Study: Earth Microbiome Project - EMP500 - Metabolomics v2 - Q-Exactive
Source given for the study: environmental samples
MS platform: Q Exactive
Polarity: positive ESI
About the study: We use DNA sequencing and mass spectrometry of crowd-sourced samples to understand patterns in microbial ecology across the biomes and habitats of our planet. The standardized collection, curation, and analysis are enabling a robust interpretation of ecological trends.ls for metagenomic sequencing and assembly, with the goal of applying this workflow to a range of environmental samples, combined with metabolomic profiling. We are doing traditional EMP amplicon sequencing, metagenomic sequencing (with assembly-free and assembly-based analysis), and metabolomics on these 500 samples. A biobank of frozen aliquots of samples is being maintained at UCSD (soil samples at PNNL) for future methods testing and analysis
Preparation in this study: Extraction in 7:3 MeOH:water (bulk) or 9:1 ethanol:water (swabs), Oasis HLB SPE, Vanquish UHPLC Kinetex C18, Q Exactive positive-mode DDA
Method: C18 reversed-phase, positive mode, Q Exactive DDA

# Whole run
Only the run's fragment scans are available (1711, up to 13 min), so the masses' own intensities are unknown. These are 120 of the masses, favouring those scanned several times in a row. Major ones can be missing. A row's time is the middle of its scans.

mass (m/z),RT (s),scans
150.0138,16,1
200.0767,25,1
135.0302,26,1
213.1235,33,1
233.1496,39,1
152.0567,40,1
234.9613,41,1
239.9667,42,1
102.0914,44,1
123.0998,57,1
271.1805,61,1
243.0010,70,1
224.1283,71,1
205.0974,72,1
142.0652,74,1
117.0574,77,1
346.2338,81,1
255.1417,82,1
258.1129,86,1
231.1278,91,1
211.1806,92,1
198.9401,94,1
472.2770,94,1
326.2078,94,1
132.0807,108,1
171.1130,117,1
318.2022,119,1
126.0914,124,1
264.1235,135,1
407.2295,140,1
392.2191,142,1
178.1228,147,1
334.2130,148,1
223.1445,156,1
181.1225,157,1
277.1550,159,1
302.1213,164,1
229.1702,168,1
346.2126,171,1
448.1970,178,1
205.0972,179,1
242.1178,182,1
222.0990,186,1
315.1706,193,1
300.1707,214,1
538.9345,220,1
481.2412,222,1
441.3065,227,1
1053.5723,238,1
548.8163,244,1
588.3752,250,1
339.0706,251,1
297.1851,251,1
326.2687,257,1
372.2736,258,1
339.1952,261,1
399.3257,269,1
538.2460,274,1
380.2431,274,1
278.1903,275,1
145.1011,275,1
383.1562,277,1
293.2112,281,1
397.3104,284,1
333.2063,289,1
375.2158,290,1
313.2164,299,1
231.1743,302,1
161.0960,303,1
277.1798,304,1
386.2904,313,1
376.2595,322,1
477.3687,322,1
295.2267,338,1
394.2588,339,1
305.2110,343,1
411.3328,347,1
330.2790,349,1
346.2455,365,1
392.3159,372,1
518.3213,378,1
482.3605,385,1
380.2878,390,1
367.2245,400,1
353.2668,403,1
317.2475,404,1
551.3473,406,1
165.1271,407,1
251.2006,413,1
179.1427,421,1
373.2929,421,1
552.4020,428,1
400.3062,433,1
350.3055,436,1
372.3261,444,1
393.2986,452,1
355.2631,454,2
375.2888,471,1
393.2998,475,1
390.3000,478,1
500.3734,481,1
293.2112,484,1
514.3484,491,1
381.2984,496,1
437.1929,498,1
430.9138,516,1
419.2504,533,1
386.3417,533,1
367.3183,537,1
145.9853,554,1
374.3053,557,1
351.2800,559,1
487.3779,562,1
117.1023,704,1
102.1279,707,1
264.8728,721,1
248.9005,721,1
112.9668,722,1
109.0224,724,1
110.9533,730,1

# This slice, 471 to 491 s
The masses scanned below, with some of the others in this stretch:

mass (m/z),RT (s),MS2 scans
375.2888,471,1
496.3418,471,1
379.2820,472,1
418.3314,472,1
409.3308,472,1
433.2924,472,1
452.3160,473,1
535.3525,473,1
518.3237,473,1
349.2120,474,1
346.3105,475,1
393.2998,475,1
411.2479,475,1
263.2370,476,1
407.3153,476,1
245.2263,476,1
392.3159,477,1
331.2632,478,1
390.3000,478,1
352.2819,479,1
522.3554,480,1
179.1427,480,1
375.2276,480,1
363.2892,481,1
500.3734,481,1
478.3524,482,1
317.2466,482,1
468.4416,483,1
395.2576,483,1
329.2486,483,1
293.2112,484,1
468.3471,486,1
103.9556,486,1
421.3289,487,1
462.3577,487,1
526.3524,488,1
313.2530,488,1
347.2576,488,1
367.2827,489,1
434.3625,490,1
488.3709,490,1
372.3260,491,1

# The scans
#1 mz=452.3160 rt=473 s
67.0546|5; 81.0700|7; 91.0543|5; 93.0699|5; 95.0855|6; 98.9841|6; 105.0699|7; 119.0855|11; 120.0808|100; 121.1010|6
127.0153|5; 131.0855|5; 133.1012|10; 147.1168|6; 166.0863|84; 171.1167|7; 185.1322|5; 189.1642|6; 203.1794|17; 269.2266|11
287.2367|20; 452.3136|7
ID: Likely formula C29H41NO3 ([M+H]+, ion C29H42NO3+). Class: Carboxylic acids and derivatives.
Peaks: m/z 452.3136 C29H42NO3+ (precursor) | m/z 287.2367 C20H31O+ | m/z 269.2266 C20H29+ | m/z 203.1794 C15H23+ | m/z 189.1642 C14H21+ | m/z 185.1322 C14H17+ | m/z 171.1167 C13H15+ | m/z 166.0863 C9H12NO2+ | m/z 147.1168 C11H15+ | m/z 133.1012 C10H13+ | m/z 131.0855 C10H11+ | m/z 121.1010 C9H13+ | m/z 120.0808 C8H10N+ | m/z 119.0855 C9H11+ | m/z 105.0699 C8H9+ | m/z 95.0855 C7H11+ | m/z 93.0699 C7H9+ | m/z 91.0543 C7H7+ | m/z 81.0700 C6H9+ | m/z 67.0546 C5H7+

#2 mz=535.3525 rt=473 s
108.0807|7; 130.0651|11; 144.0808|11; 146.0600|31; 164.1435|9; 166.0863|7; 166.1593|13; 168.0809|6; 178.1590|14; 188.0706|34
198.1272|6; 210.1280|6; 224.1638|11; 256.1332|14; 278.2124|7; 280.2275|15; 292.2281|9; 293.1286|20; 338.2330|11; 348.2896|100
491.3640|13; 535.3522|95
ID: Small ions: 166.1593 C11H20N+, 166.0863 C9H12NO2+, 164.1435 C11H18N+, 144.0808 C10H10N+, 130.0651 C9H8N+, 108.0807 C7H10N+. Ranked ion formulas (unconfirmed): C33H47N2O4+, score 0.48. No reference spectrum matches.

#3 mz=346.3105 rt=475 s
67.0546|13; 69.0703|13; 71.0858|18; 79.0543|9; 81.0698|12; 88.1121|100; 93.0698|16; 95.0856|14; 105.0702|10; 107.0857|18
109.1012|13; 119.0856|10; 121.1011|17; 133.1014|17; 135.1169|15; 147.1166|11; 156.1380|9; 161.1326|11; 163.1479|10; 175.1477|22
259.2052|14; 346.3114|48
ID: [M+H]+ of C23H39NO; a weak lead is N-pentyloctadeca-6,9,12,15-tetraenamide, CCC=CCC=CCC=CCC=CCCCCC(=O)NCCCCC or something close to it.
Peaks: m/z 346.3114 C23H40NO+ (precursor) | m/z 259.2052 C18H27O+ (loss of C5H13N) | m/z 175.1477 C13H19+ | m/z 163.1479 C12H19+ | m/z 161.1326 C12H17+ | m/z 156.1380 C9H18NO+ | m/z 147.1166 C11H15+ | m/z 135.1169 C10H15+ | m/z 133.1014 C10H13+ | m/z 121.1011 C9H13+ | m/z 119.0856 C9H11+ | m/z 109.1012 C8H13+ | m/z 107.0857 C8H11+ | m/z 105.0702 C8H9+ | m/z 95.0856 C7H11+ | m/z 93.0698 C7H9+ | m/z 88.1121 C5H14N+ | m/z 81.0698 C6H9+ | m/z 79.0543 C6H7+ | m/z 71.0858 C5H11+ | m/z 69.0703 C5H9+ | m/z 67.0546 C5H7+

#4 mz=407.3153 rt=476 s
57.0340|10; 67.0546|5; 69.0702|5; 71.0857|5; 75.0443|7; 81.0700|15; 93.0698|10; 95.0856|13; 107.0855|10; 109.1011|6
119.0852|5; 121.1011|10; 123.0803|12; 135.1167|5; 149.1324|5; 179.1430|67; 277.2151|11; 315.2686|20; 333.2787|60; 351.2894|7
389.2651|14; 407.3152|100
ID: Composition C25H43O4+; not identified further.
Peaks: m/z 407.3152 C25H43O4+ (precursor) | m/z 351.2894 C22H39O3+ (loss of C3H4O) | m/z 333.2787 C22H37O2+ (loss of C3H6O2) | m/z 315.2686 C22H35O+ (loss of C3H8O3) | m/z 179.1430 C12H19O+ | m/z 149.1324 C11H17+ | m/z 135.1167 C10H15+ | m/z 123.0803 C8H11O+ | m/z 121.1011 C9H13+ | m/z 119.0852 C9H11+ | m/z 109.1011 C8H13+ | m/z 107.0855 C8H11+ | m/z 95.0856 C7H11+ | m/z 93.0698 C7H9+ | m/z 81.0700 C6H9+ | m/z 75.0443 C3H7O2+ | m/z 71.0857 C5H11+ | m/z 69.0702 C5H9+ | m/z 67.0546 C5H7+ | m/z 57.0340 C3H5O+

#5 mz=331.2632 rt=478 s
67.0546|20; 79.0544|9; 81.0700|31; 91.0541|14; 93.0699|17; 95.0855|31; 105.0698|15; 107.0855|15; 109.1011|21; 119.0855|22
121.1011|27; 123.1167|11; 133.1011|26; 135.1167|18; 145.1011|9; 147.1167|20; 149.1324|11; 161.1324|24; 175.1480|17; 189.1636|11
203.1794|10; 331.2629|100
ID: A weak lead: FA 22:4;O, C22H36O3, [M+H-H2O]+.
Peaks: m/z 331.2629 C22H35O2+ (precursor) | m/z 203.1794 C15H23+ | m/z 189.1636 C14H21+ | m/z 175.1480 C13H19+ | m/z 161.1324 C12H17+ | m/z 149.1324 C11H17+ | m/z 147.1167 C11H15+ | m/z 145.1011 C11H13+ | m/z 135.1167 C10H15+ | m/z 133.1011 C10H13+ | m/z 123.1167 C9H15+ | m/z 121.1011 C9H13+ | m/z 119.0855 C9H11+ | m/z 109.1011 C8H13+ | m/z 107.0855 C8H11+ | m/z 105.0698 C8H9+ | m/z 95.0855 C7H11+ | m/z 93.0699 C7H9+ | m/z 91.0541 C7H7+ | m/z 81.0700 C6H9+ | m/z 79.0544 C6H7+ | m/z 67.0546 C5H7+

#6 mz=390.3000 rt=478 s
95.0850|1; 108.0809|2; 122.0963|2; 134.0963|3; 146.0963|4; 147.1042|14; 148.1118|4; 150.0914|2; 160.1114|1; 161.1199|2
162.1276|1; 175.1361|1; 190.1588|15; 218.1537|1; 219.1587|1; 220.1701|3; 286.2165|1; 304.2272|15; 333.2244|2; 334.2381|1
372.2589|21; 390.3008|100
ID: Tentative composition C24H40NO3+.
Peaks: m/z 390.3008 C24H40NO3+ (precursor) | m/z 334.2381 C20H32NO3+ (loss of C4H8) | m/z 304.2272 C19H30NO2+ (loss of C5H10O) | m/z 286.2165 C19H28NO+ | m/z 220.1701 C14H22NO+ | m/z 218.1537 C14H20NO+ | m/z 190.1588 C13H20N+ | m/z 162.1276 C11H16N+ | m/z 160.1114 C11H14N+ | m/z 150.0914 C9H12NO+ | m/z 148.1118 C10H14N+ | m/z 147.1042 C10H13N+• | m/z 146.0963 C10H12N+ | m/z 134.0963 C9H12N+ | m/z 122.0963 C8H12N+ | m/z 108.0809 C7H10N+ | m/z 95.0850 C7H11+

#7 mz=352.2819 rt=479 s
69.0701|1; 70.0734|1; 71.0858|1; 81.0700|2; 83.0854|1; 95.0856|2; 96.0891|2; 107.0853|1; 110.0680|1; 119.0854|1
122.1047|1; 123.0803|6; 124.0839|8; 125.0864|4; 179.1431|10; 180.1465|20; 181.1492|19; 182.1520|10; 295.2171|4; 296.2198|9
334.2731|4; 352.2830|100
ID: Neutral losses: C4H8 to 296.2198. Small ions: 123.0803 C8H11O+, 119.0854 C9H11+, 107.0853 C8H11+, 95.0856 C7H11+, 83.0854 C6H11+, 81.0700 C6H9+, 71.0858 C5H11+, 69.0701 C5H9+. Formula: undetermined. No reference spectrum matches.

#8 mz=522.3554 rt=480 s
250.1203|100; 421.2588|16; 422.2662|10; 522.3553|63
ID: Tentative composition C26H53NO7P+. Class: Glycerophospholipids.
Peaks: m/z 522.3553 C26H53NO7P+ (precursor) | m/z 422.2662 C20H41NO6P+ | m/z 250.1203 C10H21NO4P+

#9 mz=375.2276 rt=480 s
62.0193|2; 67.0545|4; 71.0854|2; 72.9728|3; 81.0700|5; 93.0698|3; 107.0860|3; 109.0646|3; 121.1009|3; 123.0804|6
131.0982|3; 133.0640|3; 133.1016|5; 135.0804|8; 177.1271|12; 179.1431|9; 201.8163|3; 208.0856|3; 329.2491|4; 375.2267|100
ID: Tentative composition C21H31N2O4+.
Peaks: m/z 375.2267 C21H31N2O4+ (precursor) | m/z 179.1431 C12H19O+ | m/z 177.1271 C12H17O+ | m/z 135.0804 C9H11O+ | m/z 133.1016 C10H13+ | m/z 133.0640 C9H9O+ | m/z 123.0804 C8H11O+ | m/z 121.1009 C9H13+ | m/z 109.0646 C7H9O+ | m/z 107.0860 C8H11+ | m/z 93.0698 C7H9+ | m/z 81.0700 C6H9+ | m/z 71.0854 C5H11+ | m/z 67.0545 C5H7+

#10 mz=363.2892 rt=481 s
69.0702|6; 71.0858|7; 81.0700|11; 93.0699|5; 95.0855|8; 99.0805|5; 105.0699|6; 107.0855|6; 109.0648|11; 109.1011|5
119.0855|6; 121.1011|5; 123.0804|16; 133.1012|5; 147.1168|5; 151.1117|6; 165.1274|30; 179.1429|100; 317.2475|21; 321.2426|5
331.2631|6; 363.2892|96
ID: [M+H]+ of C23H38O3; a weak lead is methyl 11-(3,4-dimethyl-5-pentylfuran-2-yl)undec-10-enoate, CCCCCc1oc(C=CCCCCCCCCC(=O)OC)c(C)c1C or something close to it. Class: Fatty Acyls.
Peaks: m/z 363.2892 C23H39O3+ (precursor) | m/z 331.2631 C22H35O2+ (loss of CH4O) | m/z 321.2426 C20H33O3+ (loss of C3H6) | m/z 317.2475 C21H33O2+ (loss of C2H6O) | m/z 179.1429 C12H19O+ | m/z 165.1274 C11H17O+ | m/z 151.1117 C10H15O+ | m/z 147.1168 C11H15+ | m/z 133.1012 C10H13+ | m/z 123.0804 C8H11O+ | m/z 121.1011 C9H13+ | m/z 119.0855 C9H11+ | m/z 109.1011 C8H13+ | m/z 109.0648 C7H9O+ | m/z 107.0855 C8H11+ | m/z 105.0699 C8H9+ | m/z 99.0805 C6H11O+ | m/z 95.0855 C7H11+ | m/z 93.0699 C7H9+ | m/z 81.0700 C6H9+ | m/z 71.0858 C5H11+ | m/z 69.0702 C5H9+

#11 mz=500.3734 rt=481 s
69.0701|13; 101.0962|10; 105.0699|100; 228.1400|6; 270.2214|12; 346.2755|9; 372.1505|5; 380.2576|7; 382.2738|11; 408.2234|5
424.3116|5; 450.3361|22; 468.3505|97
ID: Tentative composition C31H50NO4+.
Peaks: m/z 450.3361 C30H44NO2+ | m/z 382.2738 C25H36NO2+ | m/z 270.2214 C19H28N+ | m/z 105.0699 C8H9+ | m/z 101.0962 C6H13O+ | m/z 69.0701 C5H9+
Candidates for C31H49NO4 [M+H]+, with the chance of each: CONC1CCC2(C)C(CCC3(C)C2C(=O)C=C2C4CC(C)(C(=O)O)CCC4(C)CCC23C)C1(C)C: 0.13 | CCC1(OC)CC23CCN(CC4CC4)C(Cc4ccc(O)c(OC)c42)C3(C)CC1CC(O)C(C)(C)C: 0.10 | none of these: 0.77

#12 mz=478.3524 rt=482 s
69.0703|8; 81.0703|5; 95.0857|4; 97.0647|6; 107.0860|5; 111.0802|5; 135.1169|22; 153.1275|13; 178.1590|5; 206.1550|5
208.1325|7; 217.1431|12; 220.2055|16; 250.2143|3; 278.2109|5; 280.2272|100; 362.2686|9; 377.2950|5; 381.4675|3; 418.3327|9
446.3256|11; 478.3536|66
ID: Likely formula C28H47NO5 ([M+H]+, ion C28H48NO5+).
Peaks: m/z 478.3536 C28H48NO5+ (precursor) | m/z 446.3256 C27H44NO4+ (loss of CH4O) | m/z 418.3327 C26H44NO3+ (loss of C2H4O2) | m/z 362.2686 C22H36NO3+ | m/z 280.2272 C17H30NO2+ | m/z 278.2109 C17H28NO2+ | m/z 220.2055 C15H26N+ | m/z 217.1431 C11H21O4+ | m/z 208.1325 C12H18NO2+ | m/z 178.1590 C12H20N+ | m/z 153.1275 C10H17O+ | m/z 135.1169 C10H15+ | m/z 111.0802 C7H11O+ | m/z 107.0860 C8H11+ | m/z 97.0647 C6H9O+ | m/z 95.0857 C7H11+ | m/z 81.0703 C6H9+ | m/z 69.0703 C5H9+

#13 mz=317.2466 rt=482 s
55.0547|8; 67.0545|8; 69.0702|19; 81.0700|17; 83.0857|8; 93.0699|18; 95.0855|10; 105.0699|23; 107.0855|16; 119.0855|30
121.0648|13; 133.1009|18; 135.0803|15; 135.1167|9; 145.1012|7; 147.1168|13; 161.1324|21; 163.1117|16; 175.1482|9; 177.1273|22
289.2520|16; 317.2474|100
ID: Composition C21H33O2+; not identified further.
Peaks: m/z 317.2474 C21H33O2+ (precursor) | m/z 289.2520 C20H33O+ (loss of CO) | m/z 177.1273 C12H17O+ | m/z 175.1482 C13H19+ | m/z 163.1117 C11H15O+ | m/z 161.1324 C12H17+ | m/z 147.1168 C11H15+ | m/z 145.1012 C11H13+ | m/z 135.1167 C10H15+ | m/z 135.0803 C9H11O+ | m/z 133.1009 C10H13+ | m/z 121.0648 C8H9O+ | m/z 119.0855 C9H11+ | m/z 107.0855 C8H11+ | m/z 105.0699 C8H9+ | m/z 95.0855 C7H11+ | m/z 93.0699 C7H9+ | m/z 83.0857 C6H11+ | m/z 81.0700 C6H9+ | m/z 69.0702 C5H9+ | m/z 67.0545 C5H7+ | m/z 55.0547 C4H7+

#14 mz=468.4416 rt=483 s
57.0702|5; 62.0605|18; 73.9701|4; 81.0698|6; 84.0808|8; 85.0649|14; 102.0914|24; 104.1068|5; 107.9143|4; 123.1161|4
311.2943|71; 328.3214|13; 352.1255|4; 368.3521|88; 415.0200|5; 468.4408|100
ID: Likely CCCCCCCCCCCCCCCCCC(=O)OCCN1C(C)(C)CC(O)CC1(C)C or a close isomer (C29H57NO3, [M+H]+). Class: Fatty Acyls.
Peaks: m/z 468.4408 C29H58NO3+ (precursor) | m/z 368.3521 C23H46NO2+ | m/z 328.3214 C20H42NO2+ | m/z 311.2943 C20H39O2+ | m/z 123.1161 C9H15+ | m/z 104.1068 C5H14NO+ | m/z 102.0914 C5H12NO+ | m/z 85.0649 C5H9O+ | m/z 84.0808 C5H10N+ | m/z 81.0698 C6H9+ | m/z 62.0605 C2H8NO+ | m/z 57.0702 C4H9+

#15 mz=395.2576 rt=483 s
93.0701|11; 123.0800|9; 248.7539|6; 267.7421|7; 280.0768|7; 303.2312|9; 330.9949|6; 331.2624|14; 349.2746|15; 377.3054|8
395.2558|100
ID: Composition C26H35O3+; not identified further. A better scan would help confirm this.

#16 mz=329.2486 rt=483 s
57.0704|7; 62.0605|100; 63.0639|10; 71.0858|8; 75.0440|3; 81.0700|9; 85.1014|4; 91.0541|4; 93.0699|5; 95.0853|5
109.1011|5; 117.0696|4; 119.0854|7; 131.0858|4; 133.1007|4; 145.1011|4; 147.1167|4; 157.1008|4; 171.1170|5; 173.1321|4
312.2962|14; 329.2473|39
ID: Composition C22H33O2+; not identified further. Some main peaks are unassigned, so the spectrum may be mixed.

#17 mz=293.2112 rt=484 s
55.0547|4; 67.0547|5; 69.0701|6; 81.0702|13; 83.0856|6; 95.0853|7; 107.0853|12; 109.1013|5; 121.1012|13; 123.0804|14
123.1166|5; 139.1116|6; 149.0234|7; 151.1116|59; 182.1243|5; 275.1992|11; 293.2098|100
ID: Tentative composition C18H29O3+.
Peaks: m/z 293.2098 C18H29O3+ (precursor) | m/z 151.1116 C10H15O+ | m/z 139.1116 C9H15O+ | m/z 123.1166 C9H15+ | m/z 123.0804 C8H11O+ | m/z 121.1012 C9H13+ | m/z 109.1013 C8H13+ | m/z 107.0853 C8H11+ | m/z 95.0853 C7H11+ | m/z 83.0856 C6H11+ | m/z 81.0702 C6H9+ | m/z 69.0701 C5H9+ | m/z 67.0547 C5H7+ | m/z 55.0547 C4H7+

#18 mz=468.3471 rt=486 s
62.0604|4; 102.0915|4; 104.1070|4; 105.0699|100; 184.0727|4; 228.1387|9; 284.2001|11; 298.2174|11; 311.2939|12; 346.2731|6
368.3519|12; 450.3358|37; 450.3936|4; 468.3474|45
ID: Tentative composition C30H46NO3+.
Peaks: m/z 468.3474 C30H46NO3+ (precursor) | m/z 450.3358 C30H44NO2+ (loss of H2O) | m/z 346.2731 C22H36NO2+ | m/z 311.2939 C20H39O2+ | m/z 298.2174 C20H28NO+ | m/z 284.2001 C19H26NO+ | m/z 228.1387 C15H18NO+ | m/z 105.0699 C8H9+ | m/z 62.0604 C2H8NO+

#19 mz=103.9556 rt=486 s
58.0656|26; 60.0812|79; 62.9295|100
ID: Reads as inorganic or metal-containing ion. A better scan would help confirm this.

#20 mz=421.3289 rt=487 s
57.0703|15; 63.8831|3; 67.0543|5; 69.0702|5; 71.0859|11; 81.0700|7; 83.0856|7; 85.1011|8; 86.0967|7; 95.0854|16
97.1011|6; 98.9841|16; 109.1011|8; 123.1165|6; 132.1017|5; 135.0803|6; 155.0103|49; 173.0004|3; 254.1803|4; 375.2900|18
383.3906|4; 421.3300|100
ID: Small ions: 135.0803 C9H11O+, 132.1017 C6H14NO2+, 123.1165 C9H15+, 109.1011 C8H13+, 97.1011 C7H13+, 95.0854 C7H11+, 86.0967 C5H12N+, 85.1011 C6H13+, 83.0856 C6H11+, 81.0700 C6H9+, 71.0859 C5H11+, 69.0702 C5H9+, 67.0543 C5H7+, 57.0703 C4H9+. Formula: undetermined. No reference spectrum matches.

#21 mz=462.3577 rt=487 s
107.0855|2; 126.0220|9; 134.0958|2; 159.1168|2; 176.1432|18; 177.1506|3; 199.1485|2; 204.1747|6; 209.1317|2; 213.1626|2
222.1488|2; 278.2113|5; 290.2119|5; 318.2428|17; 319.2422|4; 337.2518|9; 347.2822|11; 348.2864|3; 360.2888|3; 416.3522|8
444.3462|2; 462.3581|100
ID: Tentative composition C28H48NO4+.
Peaks: m/z 462.3581 C28H48NO4+ (precursor) | m/z 444.3462 C28H46NO3+ (loss of H2O) | m/z 416.3522 C27H46NO2+ (loss of CH2O2) | m/z 360.2888 C23H38NO2+ | m/z 347.2822 C22H37NO2+• | m/z 318.2428 C20H32NO2+ | m/z 290.2119 C18H28NO2+ | m/z 278.2113 C17H28NO2+ | m/z 222.1488 C13H20NO2+ | m/z 209.1317 C16H17+ | m/z 204.1747 C14H22N+ | m/z 199.1485 C15H19+ | m/z 177.1506 C12H19N+• | m/z 176.1432 C12H18N+ | m/z 159.1168 C12H15+ | m/z 134.0958 C9H12N+ | m/z 107.0855 C8H11+

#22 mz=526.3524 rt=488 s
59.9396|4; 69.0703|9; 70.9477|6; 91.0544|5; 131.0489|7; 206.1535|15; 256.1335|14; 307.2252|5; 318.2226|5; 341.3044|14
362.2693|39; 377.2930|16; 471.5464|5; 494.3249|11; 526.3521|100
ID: Ranked ion formulas (unconfirmed): C32H48NO5+, score 0.87. Assuming C32H48NO5+: assigned product ions: 494.3249 C31H44NO4+, 362.2693 C22H36NO3+, 341.3044 C21H41O3+, 318.2226 C23H28N+, 256.1335 C16H18NO2+, 206.1535 C13H20NO+, 131.0489 C9H7O+, 91.0544 C7H7+, 69.0703 C5H9+. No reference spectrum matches.

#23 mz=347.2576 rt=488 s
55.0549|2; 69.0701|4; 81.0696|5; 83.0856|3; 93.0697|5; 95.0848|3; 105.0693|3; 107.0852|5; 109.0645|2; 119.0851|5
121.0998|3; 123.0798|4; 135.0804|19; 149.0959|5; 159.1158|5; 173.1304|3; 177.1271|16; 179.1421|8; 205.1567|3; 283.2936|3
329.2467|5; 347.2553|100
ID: Neutral losses: H2O to 329.2467. Small ions: 149.0959 C10H13O+, 135.0804 C9H11O+, 119.0851 C9H11+, 109.0645 C7H9O+, 107.0852 C8H11+, 93.0697 C7H9+, 83.0856 C6H11+, 81.0696 C6H9+, 69.0701 C5H9+. Formula: undetermined. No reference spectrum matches.

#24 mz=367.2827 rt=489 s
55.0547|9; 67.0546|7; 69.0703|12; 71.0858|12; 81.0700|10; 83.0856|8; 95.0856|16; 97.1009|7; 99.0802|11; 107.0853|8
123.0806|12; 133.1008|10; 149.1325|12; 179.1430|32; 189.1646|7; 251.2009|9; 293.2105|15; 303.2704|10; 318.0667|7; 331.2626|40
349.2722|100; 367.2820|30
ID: Likely formula C22H38O4 ([M+H]+, ion C22H39O4+).
Peaks: m/z 367.2820 C22H39O4+ (precursor) | m/z 331.2626 C22H35O2+ (loss of 2 H2O) | m/z 293.2105 C18H29O3+ (loss of C4H10O) | m/z 251.2009 C16H27O2+ | m/z 189.1646 C14H21+ | m/z 179.1430 C12H19O+ | m/z 149.1325 C11H17+ | m/z 133.1008 C10H13+ | m/z 123.0806 C8H11O+ | m/z 107.0853 C8H11+ | m/z 99.0802 C6H11O+ | m/z 97.1009 C7H13+ | m/z 95.0856 C7H11+ | m/z 83.0856 C6H11+ | m/z 81.0700 C6H9+ | m/z 71.0858 C5H11+ | m/z 69.0703 C5H9+ | m/z 67.0546 C5H7+ | m/z 55.0547 C4H7+

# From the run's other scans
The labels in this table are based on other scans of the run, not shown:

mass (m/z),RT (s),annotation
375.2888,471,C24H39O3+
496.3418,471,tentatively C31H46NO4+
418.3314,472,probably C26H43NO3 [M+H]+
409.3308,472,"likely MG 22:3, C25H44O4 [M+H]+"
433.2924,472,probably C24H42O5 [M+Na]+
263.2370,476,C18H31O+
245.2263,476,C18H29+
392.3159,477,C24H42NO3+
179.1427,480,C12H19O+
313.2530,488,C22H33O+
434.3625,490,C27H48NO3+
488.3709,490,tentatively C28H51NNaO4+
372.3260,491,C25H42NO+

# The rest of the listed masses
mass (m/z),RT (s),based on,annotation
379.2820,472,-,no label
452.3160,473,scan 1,probably C29H41NO3 [M+H]+
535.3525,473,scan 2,no label
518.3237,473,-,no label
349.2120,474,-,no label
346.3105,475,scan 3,"tentatively N-pentyloctadeca-6,9,12,15-tetraenamide or an isomer, C23H39NO [M+H]+"
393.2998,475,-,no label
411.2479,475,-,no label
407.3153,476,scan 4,C25H43O4+
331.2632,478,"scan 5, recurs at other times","tentatively FA 22:4;O, C22H36O3 [M+H-H2O]+ (perhaps background, or a peak's tail)"
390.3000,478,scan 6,tentatively C24H40NO3+
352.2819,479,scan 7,no label
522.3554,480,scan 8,tentatively C26H53NO7P+
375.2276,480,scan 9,tentatively C21H31N2O4+
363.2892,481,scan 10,"tentatively methyl 11-(3,4-dimethyl-5-pentylfuran-2-yl)undec-10-enoate or an isomer, C23H38O3 [M+H]+"
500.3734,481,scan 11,tentatively C31H50NO4+
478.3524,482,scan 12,probably C28H47NO5 [M+H]+
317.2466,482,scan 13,C21H33O2+
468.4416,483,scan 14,"likely CCCCCCCCCCCCCCCCCC(=O)OCCN1C(C)(C)CC(O)CC1(C)C or an isomer, C29H57NO3 [M+H]+, usually a lab contaminant"
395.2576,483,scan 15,probably C26H35O3+
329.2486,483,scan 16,probably C22H33O2+ (the spectrum may be mixed)
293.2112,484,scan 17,tentatively C18H29O3+
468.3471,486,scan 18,tentatively C30H46NO3+
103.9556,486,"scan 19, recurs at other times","probably an inorganic or metal-containing ion (perhaps background, or a peak's tail)"
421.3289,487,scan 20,no label
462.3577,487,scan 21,tentatively C28H48NO4+
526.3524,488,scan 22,no label
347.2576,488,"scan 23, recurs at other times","no label (perhaps background, or a peak's tail)"
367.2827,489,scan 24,probably C22H38O4 [M+H]+